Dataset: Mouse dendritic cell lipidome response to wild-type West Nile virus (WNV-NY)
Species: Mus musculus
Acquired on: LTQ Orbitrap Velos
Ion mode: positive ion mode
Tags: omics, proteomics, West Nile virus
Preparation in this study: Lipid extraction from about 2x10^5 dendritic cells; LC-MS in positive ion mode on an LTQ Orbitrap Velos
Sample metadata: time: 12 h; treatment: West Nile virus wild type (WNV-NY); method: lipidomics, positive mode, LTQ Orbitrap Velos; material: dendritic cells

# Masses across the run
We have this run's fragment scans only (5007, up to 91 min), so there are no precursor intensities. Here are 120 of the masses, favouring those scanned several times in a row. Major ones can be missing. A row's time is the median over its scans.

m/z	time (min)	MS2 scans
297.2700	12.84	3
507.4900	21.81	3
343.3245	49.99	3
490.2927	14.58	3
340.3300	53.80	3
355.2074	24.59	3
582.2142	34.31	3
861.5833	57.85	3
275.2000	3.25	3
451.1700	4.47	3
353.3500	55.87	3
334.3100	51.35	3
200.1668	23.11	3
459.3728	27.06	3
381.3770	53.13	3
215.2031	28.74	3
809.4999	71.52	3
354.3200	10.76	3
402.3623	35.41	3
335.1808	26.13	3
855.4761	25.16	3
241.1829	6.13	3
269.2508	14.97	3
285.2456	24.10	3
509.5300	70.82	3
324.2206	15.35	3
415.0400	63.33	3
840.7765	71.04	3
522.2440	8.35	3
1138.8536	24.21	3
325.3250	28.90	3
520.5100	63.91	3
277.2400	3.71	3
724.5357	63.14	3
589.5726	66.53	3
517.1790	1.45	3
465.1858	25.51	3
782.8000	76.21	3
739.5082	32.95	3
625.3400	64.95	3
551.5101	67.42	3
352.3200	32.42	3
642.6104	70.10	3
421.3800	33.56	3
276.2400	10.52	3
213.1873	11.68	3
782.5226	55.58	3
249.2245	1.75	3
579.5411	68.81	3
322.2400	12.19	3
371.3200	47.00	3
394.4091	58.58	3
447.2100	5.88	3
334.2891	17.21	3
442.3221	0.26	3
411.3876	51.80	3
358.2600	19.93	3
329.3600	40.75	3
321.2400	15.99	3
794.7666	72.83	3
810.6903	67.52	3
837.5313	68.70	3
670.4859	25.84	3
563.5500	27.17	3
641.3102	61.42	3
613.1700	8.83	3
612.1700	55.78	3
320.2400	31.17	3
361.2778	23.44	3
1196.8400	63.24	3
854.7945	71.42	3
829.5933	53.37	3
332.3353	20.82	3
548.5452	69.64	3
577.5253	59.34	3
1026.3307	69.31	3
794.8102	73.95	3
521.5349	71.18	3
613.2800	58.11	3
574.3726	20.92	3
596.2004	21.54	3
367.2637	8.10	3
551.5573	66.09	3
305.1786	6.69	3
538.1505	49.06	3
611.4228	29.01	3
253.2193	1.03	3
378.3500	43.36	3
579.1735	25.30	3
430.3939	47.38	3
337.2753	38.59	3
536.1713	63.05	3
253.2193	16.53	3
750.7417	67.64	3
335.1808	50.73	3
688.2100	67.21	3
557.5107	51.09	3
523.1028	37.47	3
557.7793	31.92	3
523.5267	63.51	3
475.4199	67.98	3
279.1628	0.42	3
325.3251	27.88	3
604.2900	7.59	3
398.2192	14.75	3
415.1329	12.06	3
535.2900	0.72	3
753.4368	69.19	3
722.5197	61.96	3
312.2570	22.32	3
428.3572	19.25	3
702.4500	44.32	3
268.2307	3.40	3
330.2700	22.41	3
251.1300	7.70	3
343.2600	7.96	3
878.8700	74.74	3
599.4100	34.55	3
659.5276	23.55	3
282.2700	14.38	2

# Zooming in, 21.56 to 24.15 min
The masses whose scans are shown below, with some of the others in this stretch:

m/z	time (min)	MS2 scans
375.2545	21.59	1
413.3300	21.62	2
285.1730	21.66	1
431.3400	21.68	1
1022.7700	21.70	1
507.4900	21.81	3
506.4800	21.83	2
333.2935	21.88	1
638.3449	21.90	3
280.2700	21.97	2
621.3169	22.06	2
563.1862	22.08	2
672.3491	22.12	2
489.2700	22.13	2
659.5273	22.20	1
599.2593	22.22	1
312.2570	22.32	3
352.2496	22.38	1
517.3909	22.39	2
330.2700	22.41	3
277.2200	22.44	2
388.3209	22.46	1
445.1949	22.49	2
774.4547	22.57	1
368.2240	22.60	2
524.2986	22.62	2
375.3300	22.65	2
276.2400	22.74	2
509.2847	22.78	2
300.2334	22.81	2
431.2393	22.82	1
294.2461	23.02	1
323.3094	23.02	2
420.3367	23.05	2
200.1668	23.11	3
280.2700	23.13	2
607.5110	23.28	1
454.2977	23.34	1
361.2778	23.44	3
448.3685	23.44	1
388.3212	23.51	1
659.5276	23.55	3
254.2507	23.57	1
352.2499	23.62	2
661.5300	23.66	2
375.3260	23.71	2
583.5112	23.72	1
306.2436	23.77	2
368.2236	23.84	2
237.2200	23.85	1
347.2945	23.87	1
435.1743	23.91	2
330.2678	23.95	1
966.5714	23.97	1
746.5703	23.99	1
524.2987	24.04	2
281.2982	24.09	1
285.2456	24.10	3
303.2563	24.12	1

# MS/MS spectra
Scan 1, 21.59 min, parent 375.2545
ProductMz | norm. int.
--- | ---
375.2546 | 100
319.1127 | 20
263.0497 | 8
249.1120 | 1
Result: Best ion formula, uncertain: C21H36NaO4+. This ion alone may not settle the call.

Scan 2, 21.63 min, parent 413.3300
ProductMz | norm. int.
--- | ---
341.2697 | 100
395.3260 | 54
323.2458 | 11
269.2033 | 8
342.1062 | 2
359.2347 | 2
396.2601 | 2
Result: Best ion formula, uncertain: C24H45O5+. This scan alone may not settle the call.
Peaks: 341.2697: C20H37O4+ loss of C4H8O

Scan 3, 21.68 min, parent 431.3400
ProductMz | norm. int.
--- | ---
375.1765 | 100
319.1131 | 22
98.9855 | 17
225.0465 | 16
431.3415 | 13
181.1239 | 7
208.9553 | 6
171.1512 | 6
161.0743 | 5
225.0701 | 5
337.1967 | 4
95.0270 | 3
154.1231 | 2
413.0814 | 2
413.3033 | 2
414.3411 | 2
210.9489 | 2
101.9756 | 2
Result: Best ion formula, uncertain: C24H47O6+. This ion alone may not settle the call.

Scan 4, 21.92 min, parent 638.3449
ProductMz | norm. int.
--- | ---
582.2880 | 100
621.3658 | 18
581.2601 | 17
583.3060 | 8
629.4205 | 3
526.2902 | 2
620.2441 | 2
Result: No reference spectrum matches. Candidate ion formulas, none certain: C29H52NO14+ 0.11. Mass differences fit C4H8 to 582.2880.

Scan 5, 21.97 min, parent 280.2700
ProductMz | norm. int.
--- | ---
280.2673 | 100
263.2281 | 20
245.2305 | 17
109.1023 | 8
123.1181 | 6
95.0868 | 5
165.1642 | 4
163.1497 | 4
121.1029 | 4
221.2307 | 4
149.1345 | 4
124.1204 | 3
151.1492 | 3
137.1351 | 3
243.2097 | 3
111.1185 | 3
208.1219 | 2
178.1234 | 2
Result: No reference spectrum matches. Formula: undetermined.

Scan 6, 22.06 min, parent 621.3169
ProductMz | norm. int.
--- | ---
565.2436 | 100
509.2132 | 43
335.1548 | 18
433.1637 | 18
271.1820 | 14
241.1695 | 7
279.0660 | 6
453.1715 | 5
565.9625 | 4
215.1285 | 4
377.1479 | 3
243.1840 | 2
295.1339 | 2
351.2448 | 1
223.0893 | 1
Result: The ion is C33H51O7P2+. This scan alone may not settle the call.

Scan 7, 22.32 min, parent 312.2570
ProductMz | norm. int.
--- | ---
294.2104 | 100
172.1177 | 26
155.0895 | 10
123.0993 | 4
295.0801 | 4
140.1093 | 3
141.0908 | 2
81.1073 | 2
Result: The ion is C18H34NO3+. This scan alone may not settle the call. Much of the strong signal is not assigned to this ion.

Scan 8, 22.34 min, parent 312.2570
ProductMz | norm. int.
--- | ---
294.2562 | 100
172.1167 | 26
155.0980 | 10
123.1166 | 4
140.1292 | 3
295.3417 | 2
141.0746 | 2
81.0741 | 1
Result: The ion is C18H34NO3+. This scan alone may not settle the call. Much of the strong signal is not assigned to this ion.

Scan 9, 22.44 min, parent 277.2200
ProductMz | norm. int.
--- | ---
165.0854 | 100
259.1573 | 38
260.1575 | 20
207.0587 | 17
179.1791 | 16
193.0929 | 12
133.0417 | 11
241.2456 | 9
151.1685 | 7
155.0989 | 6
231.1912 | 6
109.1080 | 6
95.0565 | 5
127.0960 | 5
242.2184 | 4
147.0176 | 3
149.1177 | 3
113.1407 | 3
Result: The ion is C18H29O2+. This scan alone may not settle the call. Much of the strong signal is not assigned to this ion.

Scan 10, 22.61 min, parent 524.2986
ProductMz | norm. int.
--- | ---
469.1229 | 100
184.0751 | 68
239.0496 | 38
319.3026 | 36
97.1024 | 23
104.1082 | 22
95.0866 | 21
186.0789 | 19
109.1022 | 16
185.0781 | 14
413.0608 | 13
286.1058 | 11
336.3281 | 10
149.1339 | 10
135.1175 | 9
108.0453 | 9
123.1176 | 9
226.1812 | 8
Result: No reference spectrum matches. Formula: undetermined. By mass alone: 104.1082 C5H14NO+, 97.1024 C7H13+. Often a marker: 104.1082 (choline); isomers are possible.

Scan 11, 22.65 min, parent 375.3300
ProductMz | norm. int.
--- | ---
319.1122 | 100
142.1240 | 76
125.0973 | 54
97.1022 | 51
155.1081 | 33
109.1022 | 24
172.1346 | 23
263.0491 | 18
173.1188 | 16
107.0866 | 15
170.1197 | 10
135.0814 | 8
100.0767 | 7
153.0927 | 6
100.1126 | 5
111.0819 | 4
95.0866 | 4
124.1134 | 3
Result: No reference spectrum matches. Formula: undetermined. By mass alone: 100.1126 C6H14N+, 97.1022 C7H13+.

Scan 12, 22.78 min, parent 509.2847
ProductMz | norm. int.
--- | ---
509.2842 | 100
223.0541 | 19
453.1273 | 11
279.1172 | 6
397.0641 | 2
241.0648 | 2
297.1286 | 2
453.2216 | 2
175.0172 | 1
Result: C29H43NaO4P+; most likely C29H43O4P as [M+Na]+. No structure assigned. This ion alone may not settle the call.
Peaks: 453.2216: C25H35NaO4P+ loss of C4H8; 509.2842: C29H43NaO4P+ (precursor)

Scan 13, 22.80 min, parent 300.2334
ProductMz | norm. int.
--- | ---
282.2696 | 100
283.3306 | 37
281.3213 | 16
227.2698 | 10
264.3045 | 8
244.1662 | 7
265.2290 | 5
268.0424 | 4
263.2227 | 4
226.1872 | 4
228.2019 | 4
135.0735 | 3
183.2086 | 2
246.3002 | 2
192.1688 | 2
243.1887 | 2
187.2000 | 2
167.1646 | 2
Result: Best ion formula, uncertain: C18H31NNaO+. This ion alone may not settle the call. Much of the strong signal is not assigned to this ion.

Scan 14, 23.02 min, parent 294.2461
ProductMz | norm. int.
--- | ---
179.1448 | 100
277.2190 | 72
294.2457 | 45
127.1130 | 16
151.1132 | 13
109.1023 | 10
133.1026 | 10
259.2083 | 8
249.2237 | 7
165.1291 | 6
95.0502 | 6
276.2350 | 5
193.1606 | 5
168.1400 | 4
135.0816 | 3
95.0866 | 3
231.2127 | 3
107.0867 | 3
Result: Best ion formula, uncertain: C18H32NO2+.
Peaks: 95.0502: C6H7O+; 109.1023: C8H13+; 127.1130: C8H15O+; 133.1026: C10H13+; 151.1132: C10H15O+; 165.1291: C11H17O+; 179.1448: C12H19O+; 193.1606: C13H21O+; 249.2237: C17H29O+ loss of CH3NO; 259.2083: C18H27O+ loss of H2O + NH3; 276.2350: C18H30NO+ loss of H2O; 277.2190: C18H29O2+ loss of NH3; 294.2457: C18H32NO2+ (precursor)

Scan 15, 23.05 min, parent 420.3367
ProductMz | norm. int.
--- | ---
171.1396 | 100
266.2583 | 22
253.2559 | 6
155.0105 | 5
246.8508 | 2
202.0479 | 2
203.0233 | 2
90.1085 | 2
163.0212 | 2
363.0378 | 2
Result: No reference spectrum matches. Candidate ion formulas, none certain: C22H46NO6+ 0.21.

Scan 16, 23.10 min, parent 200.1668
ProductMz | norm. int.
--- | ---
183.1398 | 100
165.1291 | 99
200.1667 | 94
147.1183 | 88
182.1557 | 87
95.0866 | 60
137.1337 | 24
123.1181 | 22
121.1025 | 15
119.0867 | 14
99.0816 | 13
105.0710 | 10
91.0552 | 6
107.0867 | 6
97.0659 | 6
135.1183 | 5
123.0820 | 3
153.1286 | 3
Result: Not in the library, but it fragments like a known compound (NCC1(CC(=O)O)CC2CCC2C1) offset by +16.0313 = +CH4. (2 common, 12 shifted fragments) Likely C11H21NO2, observed as [M+H]+. The scaffold is a hypothesis.
Peaks: 91.0552: C7H7+; 95.0866: C7H11+; 97.0659: C6H9O+; 99.0816: C6H11O+; 105.0710: C8H9+; 107.0867: C8H11+; 121.1025: C9H13+; 123.0820: C8H11O+; 123.1181: C9H15+ loss of C2H7NO2; 137.1337: C10H17+ loss of CH5NO2; 147.1183: C11H15+ loss of 2 H2O + NH3; 165.1291: C11H17O+ loss of H2O + NH3; 182.1557: C11H20NO+ loss of H2O; 183.1398: C11H19O2+ loss of NH3; 200.1667: C11H22NO2+ (precursor)

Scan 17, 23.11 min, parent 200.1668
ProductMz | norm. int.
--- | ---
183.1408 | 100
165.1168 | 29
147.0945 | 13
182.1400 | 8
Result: Best ion formula, uncertain: C11H22NO2+.
Peaks: 183.1408: C11H19O2+ loss of NH3

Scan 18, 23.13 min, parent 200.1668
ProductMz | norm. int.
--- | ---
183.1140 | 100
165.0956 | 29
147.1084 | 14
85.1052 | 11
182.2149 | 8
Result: Best ion formula, uncertain: C11H22NO2+. This scan alone may not settle the call. Much of the strong signal is not assigned to this ion.

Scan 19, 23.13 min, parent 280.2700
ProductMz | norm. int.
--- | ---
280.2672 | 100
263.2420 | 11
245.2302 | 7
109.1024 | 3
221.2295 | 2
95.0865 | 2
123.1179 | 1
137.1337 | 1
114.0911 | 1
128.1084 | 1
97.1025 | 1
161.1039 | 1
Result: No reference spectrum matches. Formula: undetermined. Mass differences fit NH3 to 263.2420.

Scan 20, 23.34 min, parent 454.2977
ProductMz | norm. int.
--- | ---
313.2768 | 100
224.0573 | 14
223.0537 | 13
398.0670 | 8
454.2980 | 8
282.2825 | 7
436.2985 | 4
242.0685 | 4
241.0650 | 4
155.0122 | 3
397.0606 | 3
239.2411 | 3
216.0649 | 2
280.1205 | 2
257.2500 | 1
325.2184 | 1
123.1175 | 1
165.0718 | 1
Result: LPE 16:0, C21H44NO7P, [M+H]+; lysophosphatidylethanolamine by its class-specific fragments. The spectrum gives chain length, not branching or attachment site.
Peaks: 223.0537: C11H12O3P+; 282.2825: C18H36NO+; 313.2768: C19H37O3+; 454.2980: C21H45NO7P+ (precursor)

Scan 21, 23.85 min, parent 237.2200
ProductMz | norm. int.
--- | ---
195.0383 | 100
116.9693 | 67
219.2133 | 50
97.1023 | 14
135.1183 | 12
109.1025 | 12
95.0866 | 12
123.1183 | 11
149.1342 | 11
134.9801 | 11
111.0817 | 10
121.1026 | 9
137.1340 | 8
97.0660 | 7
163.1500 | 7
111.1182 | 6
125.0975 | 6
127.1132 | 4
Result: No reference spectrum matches. Formula: undetermined. By mass alone: 111.1182 C8H15+, 97.1023 C7H13+.

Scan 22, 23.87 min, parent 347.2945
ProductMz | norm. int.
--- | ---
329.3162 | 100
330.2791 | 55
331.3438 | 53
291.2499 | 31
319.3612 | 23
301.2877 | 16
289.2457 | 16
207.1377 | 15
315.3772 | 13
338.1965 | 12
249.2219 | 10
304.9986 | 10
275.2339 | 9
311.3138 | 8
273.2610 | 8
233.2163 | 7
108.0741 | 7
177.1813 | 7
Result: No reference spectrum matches. Formula: undetermined. Mass differences fit CH2O2 to 301.2877.

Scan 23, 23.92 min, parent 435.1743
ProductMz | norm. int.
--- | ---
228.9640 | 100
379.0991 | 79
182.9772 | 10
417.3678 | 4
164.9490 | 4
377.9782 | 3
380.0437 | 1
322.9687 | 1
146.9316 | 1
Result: Best ion formula, uncertain: C19H33O7P2+. This scan alone may not settle the call.

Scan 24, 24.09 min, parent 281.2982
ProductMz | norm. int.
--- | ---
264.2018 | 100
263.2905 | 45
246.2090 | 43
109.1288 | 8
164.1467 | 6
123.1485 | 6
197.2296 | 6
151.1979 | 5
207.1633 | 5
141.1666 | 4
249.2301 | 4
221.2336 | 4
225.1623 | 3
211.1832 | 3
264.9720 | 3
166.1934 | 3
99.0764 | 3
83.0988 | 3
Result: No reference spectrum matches. Formula: undetermined. Mass differences fit H2O to 263.2905.

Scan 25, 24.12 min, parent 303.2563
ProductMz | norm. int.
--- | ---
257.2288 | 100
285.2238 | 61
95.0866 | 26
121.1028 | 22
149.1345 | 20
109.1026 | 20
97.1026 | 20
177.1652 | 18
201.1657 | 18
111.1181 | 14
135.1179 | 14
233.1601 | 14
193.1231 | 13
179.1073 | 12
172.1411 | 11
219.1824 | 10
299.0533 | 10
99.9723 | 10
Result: Best ion formula, uncertain: C17H35O4+. This ion alone may not settle the call.

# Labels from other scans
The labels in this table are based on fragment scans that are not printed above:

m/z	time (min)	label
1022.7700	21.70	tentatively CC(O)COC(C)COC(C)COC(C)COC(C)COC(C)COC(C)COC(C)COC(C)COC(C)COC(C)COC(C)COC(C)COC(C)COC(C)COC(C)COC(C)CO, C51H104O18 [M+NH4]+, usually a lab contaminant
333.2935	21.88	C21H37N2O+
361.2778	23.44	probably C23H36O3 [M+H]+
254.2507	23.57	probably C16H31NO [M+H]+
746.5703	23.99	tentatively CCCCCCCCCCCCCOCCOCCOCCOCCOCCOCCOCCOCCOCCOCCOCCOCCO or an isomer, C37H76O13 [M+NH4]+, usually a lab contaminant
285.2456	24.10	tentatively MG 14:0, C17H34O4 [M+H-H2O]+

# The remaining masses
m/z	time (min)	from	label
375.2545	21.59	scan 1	tentatively C21H36NaO4+
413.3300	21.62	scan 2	tentatively C24H45O5+
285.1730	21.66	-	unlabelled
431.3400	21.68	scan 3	tentatively C24H47O6+
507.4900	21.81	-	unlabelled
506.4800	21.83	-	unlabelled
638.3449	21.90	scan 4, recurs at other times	unlabelled (perhaps background, or a peak's tail)
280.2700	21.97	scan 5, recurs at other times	unlabelled (perhaps background, or a peak's tail)
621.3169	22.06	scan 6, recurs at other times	probably C33H51O7P2+ (perhaps background, or a peak's tail)
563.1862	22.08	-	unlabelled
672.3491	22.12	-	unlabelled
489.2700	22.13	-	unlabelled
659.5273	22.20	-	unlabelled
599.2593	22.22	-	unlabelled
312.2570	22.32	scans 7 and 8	probably C18H34NO3+ (the spectrum may be mixed)
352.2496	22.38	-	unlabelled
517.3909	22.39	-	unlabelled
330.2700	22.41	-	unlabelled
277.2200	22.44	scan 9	probably C18H29O2+ (the spectrum may be mixed)
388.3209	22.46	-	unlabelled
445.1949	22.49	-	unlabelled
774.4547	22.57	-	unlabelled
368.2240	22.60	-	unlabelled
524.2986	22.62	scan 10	unlabelled
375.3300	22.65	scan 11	unlabelled
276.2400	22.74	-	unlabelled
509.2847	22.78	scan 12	probably C29H43O4P [M+Na]+
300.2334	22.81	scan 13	tentatively C18H31NNaO+ (the spectrum may be mixed)
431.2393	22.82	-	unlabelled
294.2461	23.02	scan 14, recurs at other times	tentatively C18H32NO2+ (perhaps background, or a peak's tail)
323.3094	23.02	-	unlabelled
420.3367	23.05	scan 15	unlabelled
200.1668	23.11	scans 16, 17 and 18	probably C11H21NO2 [M+H]+
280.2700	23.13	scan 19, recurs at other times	unlabelled (perhaps background, or a peak's tail)
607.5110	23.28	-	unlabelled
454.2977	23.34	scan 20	LPE 16:0, C21H44NO7P [M+H]+
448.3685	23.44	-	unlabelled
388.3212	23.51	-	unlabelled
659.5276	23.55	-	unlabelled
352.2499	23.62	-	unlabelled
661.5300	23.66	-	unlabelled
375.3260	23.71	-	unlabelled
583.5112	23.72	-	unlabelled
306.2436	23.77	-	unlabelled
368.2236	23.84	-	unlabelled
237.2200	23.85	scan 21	unlabelled
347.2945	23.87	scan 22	unlabelled
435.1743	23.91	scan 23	tentatively C19H33O7P2+
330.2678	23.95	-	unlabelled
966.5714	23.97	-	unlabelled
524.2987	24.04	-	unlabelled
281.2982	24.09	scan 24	unlabelled
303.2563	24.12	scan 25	tentatively C17H35O4+